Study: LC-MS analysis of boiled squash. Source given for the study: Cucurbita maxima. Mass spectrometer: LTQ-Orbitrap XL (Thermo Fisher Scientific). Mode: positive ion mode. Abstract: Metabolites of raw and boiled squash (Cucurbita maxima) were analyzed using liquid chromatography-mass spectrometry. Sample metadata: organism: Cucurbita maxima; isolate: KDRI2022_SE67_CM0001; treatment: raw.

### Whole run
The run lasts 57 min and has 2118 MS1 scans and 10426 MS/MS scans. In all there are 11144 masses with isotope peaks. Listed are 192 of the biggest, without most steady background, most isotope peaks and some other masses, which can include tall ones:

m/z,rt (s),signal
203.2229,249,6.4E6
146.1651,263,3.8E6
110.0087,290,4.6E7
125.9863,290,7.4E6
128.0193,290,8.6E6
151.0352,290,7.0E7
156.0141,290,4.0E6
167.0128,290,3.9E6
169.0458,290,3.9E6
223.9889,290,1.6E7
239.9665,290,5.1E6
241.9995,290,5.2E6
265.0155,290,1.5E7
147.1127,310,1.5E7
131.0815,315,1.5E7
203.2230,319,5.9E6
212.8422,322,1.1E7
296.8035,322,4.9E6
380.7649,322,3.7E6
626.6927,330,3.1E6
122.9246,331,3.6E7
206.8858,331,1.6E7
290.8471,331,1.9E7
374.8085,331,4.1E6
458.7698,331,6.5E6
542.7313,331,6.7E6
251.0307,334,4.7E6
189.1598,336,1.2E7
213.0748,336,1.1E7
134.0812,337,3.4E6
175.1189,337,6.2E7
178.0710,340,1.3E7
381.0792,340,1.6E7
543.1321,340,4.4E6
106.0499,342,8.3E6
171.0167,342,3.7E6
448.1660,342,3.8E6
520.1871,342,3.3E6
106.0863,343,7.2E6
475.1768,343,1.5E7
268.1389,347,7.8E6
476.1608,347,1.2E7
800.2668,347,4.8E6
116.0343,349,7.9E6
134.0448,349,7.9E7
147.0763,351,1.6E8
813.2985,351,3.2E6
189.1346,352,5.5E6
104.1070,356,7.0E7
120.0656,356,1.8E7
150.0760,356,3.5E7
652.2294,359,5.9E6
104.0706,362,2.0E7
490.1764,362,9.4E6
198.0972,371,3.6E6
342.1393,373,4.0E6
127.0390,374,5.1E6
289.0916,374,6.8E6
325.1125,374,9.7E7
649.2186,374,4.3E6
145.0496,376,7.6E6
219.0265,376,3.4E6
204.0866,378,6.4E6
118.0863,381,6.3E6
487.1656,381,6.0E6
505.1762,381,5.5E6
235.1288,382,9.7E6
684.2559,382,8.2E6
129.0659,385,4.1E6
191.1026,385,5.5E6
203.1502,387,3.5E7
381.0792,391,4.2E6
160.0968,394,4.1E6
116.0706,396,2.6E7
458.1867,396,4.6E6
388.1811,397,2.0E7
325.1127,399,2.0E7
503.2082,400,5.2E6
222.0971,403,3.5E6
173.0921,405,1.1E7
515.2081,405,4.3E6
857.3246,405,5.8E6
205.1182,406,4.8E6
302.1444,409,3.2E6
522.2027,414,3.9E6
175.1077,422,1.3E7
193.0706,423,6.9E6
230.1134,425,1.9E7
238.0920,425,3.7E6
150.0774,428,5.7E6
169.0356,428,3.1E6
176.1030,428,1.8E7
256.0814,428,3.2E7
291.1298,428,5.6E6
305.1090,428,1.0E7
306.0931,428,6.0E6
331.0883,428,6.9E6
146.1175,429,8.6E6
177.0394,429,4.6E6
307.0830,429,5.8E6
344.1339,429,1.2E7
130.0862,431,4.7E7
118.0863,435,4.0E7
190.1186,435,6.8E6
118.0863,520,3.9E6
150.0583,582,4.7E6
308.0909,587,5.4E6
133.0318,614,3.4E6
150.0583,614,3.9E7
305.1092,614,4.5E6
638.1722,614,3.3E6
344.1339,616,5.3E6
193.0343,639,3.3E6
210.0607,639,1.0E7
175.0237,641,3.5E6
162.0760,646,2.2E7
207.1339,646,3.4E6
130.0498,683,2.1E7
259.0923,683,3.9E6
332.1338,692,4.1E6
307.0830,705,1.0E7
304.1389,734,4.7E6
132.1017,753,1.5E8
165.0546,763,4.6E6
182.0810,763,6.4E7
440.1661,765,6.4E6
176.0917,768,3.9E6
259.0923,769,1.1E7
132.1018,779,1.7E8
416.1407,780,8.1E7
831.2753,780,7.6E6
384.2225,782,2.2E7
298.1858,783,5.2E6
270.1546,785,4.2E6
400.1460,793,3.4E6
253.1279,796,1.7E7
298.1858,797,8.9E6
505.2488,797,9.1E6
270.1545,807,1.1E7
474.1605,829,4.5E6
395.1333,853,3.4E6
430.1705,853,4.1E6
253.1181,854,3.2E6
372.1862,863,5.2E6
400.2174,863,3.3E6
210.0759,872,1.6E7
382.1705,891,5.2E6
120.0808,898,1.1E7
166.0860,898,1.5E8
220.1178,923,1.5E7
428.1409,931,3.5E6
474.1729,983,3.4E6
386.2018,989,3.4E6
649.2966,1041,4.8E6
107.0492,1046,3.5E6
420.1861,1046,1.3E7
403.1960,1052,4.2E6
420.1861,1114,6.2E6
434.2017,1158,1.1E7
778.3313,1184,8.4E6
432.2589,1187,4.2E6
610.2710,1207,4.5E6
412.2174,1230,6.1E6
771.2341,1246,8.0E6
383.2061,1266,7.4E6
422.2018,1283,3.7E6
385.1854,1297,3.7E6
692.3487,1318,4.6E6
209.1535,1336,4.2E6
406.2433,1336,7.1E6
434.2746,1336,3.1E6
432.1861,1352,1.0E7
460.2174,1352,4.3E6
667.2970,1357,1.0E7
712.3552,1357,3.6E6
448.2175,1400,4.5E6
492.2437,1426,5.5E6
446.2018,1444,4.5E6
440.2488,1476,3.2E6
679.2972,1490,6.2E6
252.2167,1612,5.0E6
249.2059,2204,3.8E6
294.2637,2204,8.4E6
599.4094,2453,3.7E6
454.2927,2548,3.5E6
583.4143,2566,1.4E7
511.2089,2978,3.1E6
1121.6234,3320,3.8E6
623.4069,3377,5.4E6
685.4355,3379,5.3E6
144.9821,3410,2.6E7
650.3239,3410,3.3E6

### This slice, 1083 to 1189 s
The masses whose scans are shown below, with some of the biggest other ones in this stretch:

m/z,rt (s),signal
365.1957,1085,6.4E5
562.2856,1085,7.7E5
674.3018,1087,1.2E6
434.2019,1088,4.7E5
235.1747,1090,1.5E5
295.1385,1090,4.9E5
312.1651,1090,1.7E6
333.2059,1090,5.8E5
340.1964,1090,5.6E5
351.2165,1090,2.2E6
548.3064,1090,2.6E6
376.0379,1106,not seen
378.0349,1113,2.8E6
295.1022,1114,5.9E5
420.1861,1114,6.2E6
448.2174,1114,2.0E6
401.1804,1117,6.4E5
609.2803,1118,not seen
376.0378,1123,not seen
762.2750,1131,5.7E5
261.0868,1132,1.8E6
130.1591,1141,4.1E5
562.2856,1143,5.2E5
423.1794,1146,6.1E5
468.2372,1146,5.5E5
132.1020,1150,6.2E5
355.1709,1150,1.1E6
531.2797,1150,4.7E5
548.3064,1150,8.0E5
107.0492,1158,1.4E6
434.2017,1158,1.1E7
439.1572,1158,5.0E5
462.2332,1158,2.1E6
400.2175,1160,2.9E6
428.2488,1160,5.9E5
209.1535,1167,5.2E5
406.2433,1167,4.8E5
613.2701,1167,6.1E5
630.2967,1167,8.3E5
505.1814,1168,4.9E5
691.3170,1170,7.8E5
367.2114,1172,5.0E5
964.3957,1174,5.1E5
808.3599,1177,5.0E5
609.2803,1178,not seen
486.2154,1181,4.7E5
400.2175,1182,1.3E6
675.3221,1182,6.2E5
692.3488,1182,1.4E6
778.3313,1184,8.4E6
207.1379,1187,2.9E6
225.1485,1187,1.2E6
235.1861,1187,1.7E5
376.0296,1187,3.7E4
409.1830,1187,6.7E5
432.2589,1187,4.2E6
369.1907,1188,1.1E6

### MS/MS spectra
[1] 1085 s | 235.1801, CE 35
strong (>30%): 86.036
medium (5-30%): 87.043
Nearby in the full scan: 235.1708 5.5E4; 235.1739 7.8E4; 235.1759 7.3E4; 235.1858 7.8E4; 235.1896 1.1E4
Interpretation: Tentative composition C14H23N2O+. Much of the strong signal is not assigned to this ion.

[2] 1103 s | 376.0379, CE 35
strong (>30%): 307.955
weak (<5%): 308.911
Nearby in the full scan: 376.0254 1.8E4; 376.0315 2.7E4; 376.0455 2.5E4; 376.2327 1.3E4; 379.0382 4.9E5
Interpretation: Tentative composition C15H17Cl3N3O2+. This scan alone may not settle the call. Much of the strong signal is not assigned to this ion.

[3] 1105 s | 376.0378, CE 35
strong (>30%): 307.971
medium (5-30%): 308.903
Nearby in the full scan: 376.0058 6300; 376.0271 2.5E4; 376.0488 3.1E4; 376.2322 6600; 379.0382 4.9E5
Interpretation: Tentative composition C15H17Cl3N3O2+. Much of the strong signal is not assigned to this ion.

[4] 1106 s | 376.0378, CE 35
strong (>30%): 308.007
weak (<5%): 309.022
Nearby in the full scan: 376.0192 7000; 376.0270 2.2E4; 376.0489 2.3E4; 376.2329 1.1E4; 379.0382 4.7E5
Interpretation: Tentative composition C15H17Cl3N3O2+. This scan alone may not settle the call. Much of the strong signal is not assigned to this ion.

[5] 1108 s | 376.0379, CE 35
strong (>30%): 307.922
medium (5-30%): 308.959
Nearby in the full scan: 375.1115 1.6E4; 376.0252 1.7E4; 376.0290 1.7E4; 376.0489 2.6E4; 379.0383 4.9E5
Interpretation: Tentative composition C15H17Cl3N3O2+. This scan alone may not settle the call. Much of the strong signal is not assigned to this ion.

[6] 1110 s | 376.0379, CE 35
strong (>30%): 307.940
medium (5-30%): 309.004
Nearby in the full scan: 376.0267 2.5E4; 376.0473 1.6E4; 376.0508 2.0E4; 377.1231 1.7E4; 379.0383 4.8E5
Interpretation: Tentative composition C15H17Cl3N3O2+. This scan alone may not settle the call. Much of the strong signal is not assigned to this ion.

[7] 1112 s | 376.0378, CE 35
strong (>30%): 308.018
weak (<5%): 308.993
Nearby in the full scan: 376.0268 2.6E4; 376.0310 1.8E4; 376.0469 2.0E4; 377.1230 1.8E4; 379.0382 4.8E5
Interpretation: Tentative composition C15H17Cl3N3O2+. This scan alone may not settle the call. Much of the strong signal is not assigned to this ion.

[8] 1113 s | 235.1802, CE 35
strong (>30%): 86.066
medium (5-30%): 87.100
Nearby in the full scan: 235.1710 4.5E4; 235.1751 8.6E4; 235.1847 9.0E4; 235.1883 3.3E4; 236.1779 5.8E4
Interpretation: Tentative composition C14H23N2O+. Much of the strong signal is not assigned to this ion.

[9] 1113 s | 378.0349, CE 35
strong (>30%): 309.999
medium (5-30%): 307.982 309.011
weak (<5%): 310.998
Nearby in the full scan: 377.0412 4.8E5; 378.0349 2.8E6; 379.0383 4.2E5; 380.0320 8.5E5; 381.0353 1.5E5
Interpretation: Tentative composition C15H17Cl3N3O2+. The selected precursor is its M+2 isotope peak.

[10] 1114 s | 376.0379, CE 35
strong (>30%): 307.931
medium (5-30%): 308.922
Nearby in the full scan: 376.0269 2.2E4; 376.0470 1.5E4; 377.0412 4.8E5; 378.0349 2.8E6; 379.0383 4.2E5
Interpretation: Tentative composition C15H17Cl3N3O2+. This scan alone may not settle the call. Much of the strong signal is not assigned to this ion.

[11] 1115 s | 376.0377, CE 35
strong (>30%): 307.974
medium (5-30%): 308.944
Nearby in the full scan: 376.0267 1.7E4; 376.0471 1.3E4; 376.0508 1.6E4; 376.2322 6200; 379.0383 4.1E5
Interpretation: Likely Prochloraz, CCCN(CCOc1c(Cl)cc(Cl)cc1Cl)C(=O)n1ccnc1 or a close isomer (C15H16Cl3N3O2, [M+H]+). This scan alone may not settle the call.
Peaks:
  m/z 307.974 C10H9Cl3N3O2+ (loss of C5H8)
Candidates for C15H16Cl3N3O2 [M+H]+, with the chance of each:
  Prochloraz, CCCN(CCOc1c(Cl)cc(Cl)cc1Cl)C(=O)n1ccnc1: 16%
  not listed: 84%

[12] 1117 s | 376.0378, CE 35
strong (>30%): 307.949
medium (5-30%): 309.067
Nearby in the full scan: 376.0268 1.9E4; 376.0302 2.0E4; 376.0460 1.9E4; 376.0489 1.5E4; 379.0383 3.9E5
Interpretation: Tentative composition C15H17Cl3N3O2+. This scan alone may not settle the call. Much of the strong signal is not assigned to this ion.

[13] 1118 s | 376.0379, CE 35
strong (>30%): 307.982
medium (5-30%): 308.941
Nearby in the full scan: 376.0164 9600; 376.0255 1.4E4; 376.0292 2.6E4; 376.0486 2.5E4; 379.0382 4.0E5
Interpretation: Tentative composition C15H17Cl3N3O2+. This scan alone may not settle the call.

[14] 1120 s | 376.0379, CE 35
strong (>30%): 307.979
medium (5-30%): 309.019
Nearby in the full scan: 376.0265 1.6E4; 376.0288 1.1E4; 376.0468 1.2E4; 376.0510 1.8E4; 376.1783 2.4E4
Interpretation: Tentative composition C15H17Cl3N3O2+. This scan alone may not settle the call.

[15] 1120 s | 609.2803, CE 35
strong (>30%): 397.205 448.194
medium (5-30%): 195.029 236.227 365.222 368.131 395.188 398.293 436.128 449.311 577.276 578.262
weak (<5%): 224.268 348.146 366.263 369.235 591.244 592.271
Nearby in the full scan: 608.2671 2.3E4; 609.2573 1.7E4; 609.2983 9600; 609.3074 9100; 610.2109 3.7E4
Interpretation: [M+H]+ of C33H40N2O9; a weak lead is Reserpine, COC(=O)C1C2CC3c4[nH]c5cc(OC)ccc5c4CCN3CC2CC(OC(=O)c2cc(OC)c(OC)c(OC)c2)C1OC or something close to it.
Peaks:
  m/z 395.188 C24H27O5+
  m/z 368.131 C17H22NO8+
  m/z 365.222 C23H29N2O2+
  m/z 195.029 C9H7O5+
Candidates for C33H40N2O9 [M+H]+, with the chance of each:
  Reserpine, COC(=O)C1C2CC3c4[nH]c5cc(OC)ccc5c4CCN3CC2CC(OC(=O)c2cc(OC)c(OC)c(OC)c2)C1OC: 32%
  Methoserpidine, COC(=O)C1C2CC3c4[nH]c5ccc(OC)cc5c4CCN3CC2CC(OC(=O)c2cc(OC)c(OC)c(OC)c2)C1OC: 20%
  COc1ccc2c3c([nH]c2c1)C1CC2C(CC(OC(=O)c4cc(OC)c(OC)c(OC)c4)C(OC)C2OC(C)=O)CN1CC3: 5%
  COC(=O)C1C2CC3c4[nH]c5cc(CO)ccc5c4CCN3CC2CC(OC(=O)c2cc(OC)c(OC)c(OC)c2)C1OC: 3%
  not listed: 40%

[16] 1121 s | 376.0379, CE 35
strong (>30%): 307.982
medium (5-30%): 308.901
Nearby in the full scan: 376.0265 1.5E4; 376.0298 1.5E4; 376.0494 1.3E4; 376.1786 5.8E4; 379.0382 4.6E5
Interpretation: Tentative composition C15H17Cl3N3O2+. This scan alone may not settle the call.

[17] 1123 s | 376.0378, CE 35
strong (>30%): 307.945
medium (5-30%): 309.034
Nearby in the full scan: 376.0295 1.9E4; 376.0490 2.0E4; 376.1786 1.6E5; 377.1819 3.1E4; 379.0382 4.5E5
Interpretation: Tentative composition C15H17Cl3N3O2+. This scan alone may not settle the call. Much of the strong signal is not assigned to this ion.

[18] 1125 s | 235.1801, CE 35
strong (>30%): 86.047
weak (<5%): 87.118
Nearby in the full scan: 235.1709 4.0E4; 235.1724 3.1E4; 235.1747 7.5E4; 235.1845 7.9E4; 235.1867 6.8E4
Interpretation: Tentative composition C14H23N2O+.
Peaks:
  m/z 87.118 C6H15+

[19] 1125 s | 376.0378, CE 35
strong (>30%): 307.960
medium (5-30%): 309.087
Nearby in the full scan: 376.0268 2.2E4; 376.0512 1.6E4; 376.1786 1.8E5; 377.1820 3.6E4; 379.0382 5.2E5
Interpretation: Tentative composition C15H17Cl3N3O2+. This scan alone may not settle the call. Much of the strong signal is not assigned to this ion.

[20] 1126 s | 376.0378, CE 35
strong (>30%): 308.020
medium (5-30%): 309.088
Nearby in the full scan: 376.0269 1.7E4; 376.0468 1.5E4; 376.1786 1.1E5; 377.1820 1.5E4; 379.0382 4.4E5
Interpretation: Tentative composition C15H17Cl3N3O2+. This scan alone may not settle the call. Much of the strong signal is not assigned to this ion.

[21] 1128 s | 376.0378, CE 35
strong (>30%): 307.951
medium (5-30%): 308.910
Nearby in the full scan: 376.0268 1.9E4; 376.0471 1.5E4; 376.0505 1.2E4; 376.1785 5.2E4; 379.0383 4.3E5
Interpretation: Tentative composition C15H17Cl3N3O2+. This scan alone may not settle the call. Much of the strong signal is not assigned to this ion.

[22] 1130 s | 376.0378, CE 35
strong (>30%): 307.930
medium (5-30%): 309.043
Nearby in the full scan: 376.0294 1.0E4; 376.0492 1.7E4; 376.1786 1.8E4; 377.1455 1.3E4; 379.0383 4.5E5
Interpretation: Tentative composition C15H17Cl3N3O2+. This scan alone may not settle the call. Much of the strong signal is not assigned to this ion.

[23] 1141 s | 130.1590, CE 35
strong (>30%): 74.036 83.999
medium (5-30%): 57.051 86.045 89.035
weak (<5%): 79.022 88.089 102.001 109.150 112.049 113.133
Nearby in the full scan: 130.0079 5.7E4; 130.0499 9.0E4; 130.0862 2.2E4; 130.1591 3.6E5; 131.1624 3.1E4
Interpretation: Tentative composition C8H20N+. Much of the strong signal is not assigned to this ion.

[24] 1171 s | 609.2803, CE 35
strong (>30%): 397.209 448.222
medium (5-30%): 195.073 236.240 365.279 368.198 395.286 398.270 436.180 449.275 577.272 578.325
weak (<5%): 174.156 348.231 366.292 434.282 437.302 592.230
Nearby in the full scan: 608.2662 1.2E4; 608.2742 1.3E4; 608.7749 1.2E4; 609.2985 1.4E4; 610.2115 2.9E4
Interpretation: Tentatively Reserpine, COC(=O)C1C2CC3c4[nH]c5cc(OC)ccc5c4CCN3CC2CC(OC(=O)c2cc(OC)c(OC)c(OC)c2)C1OC (C33H40N2O9, [M+H]+). Likely class: Corynanthean-type alkaloids.
Peaks:
  m/z 436.180 C25H26NO6+
  m/z 398.270 C25H36NO3+
Candidates for C33H40N2O9 [M+H]+, with the chance of each:
  Reserpine, COC(=O)C1C2CC3c4[nH]c5cc(OC)ccc5c4CCN3CC2CC(OC(=O)c2cc(OC)c(OC)c(OC)c2)C1OC: 56%
  not listed: 44%

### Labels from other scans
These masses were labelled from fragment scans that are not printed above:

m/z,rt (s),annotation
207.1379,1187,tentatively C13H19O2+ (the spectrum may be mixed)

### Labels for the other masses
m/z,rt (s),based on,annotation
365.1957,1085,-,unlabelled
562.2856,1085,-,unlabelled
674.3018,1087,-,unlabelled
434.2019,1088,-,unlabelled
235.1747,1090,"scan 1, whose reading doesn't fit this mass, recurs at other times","unlabelled (perhaps background, or a peak's tail)"
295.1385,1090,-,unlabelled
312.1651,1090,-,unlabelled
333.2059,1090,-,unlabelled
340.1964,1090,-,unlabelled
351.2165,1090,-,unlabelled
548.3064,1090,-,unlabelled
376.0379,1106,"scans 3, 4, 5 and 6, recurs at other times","tentatively C15H17Cl3N3O2+ (the spectrum may be mixed) (not in the survey scan, so doubtful) (perhaps background, or a peak's tail)"
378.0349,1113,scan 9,perhaps an isotope peak of C15H17Cl3N3O2+
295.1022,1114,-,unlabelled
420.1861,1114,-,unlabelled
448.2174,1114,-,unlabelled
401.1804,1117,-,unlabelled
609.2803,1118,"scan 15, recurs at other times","tentatively Reserpine or an isomer, C33H40N2O9 [M+H]+, often an added standard (not in the survey scan, so doubtful) (perhaps background, or a peak's tail)"
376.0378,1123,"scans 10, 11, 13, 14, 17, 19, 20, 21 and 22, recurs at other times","likely Prochloraz or an isomer, C15H16Cl3N3O2 [M+H]+ (not in the survey scan, so doubtful) (perhaps background, or a peak's tail)"
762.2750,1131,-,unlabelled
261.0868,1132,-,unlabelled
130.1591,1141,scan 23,tentatively C8H20N+ (the spectrum may be mixed)
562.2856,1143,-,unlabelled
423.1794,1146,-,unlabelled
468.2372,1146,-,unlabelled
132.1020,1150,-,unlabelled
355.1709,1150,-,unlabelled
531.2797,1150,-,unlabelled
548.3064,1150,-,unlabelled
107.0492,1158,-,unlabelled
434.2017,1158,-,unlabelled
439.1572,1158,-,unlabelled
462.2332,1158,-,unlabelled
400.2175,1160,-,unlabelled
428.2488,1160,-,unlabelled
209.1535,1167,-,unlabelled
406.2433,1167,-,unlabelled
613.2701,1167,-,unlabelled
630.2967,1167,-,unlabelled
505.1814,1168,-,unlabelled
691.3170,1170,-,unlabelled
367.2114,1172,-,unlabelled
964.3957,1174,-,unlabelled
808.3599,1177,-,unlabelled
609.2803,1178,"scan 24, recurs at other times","tentatively Reserpine, C33H40N2O9 [M+H]+, often an added standard (not in the survey scan, so doubtful) (perhaps background, or a peak's tail)"
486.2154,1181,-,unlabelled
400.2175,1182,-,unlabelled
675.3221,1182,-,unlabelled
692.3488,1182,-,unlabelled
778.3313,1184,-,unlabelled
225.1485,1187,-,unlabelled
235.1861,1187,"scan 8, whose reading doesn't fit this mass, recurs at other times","unlabelled (perhaps background, or a peak's tail)"
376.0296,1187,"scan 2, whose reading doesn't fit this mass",unlabelled
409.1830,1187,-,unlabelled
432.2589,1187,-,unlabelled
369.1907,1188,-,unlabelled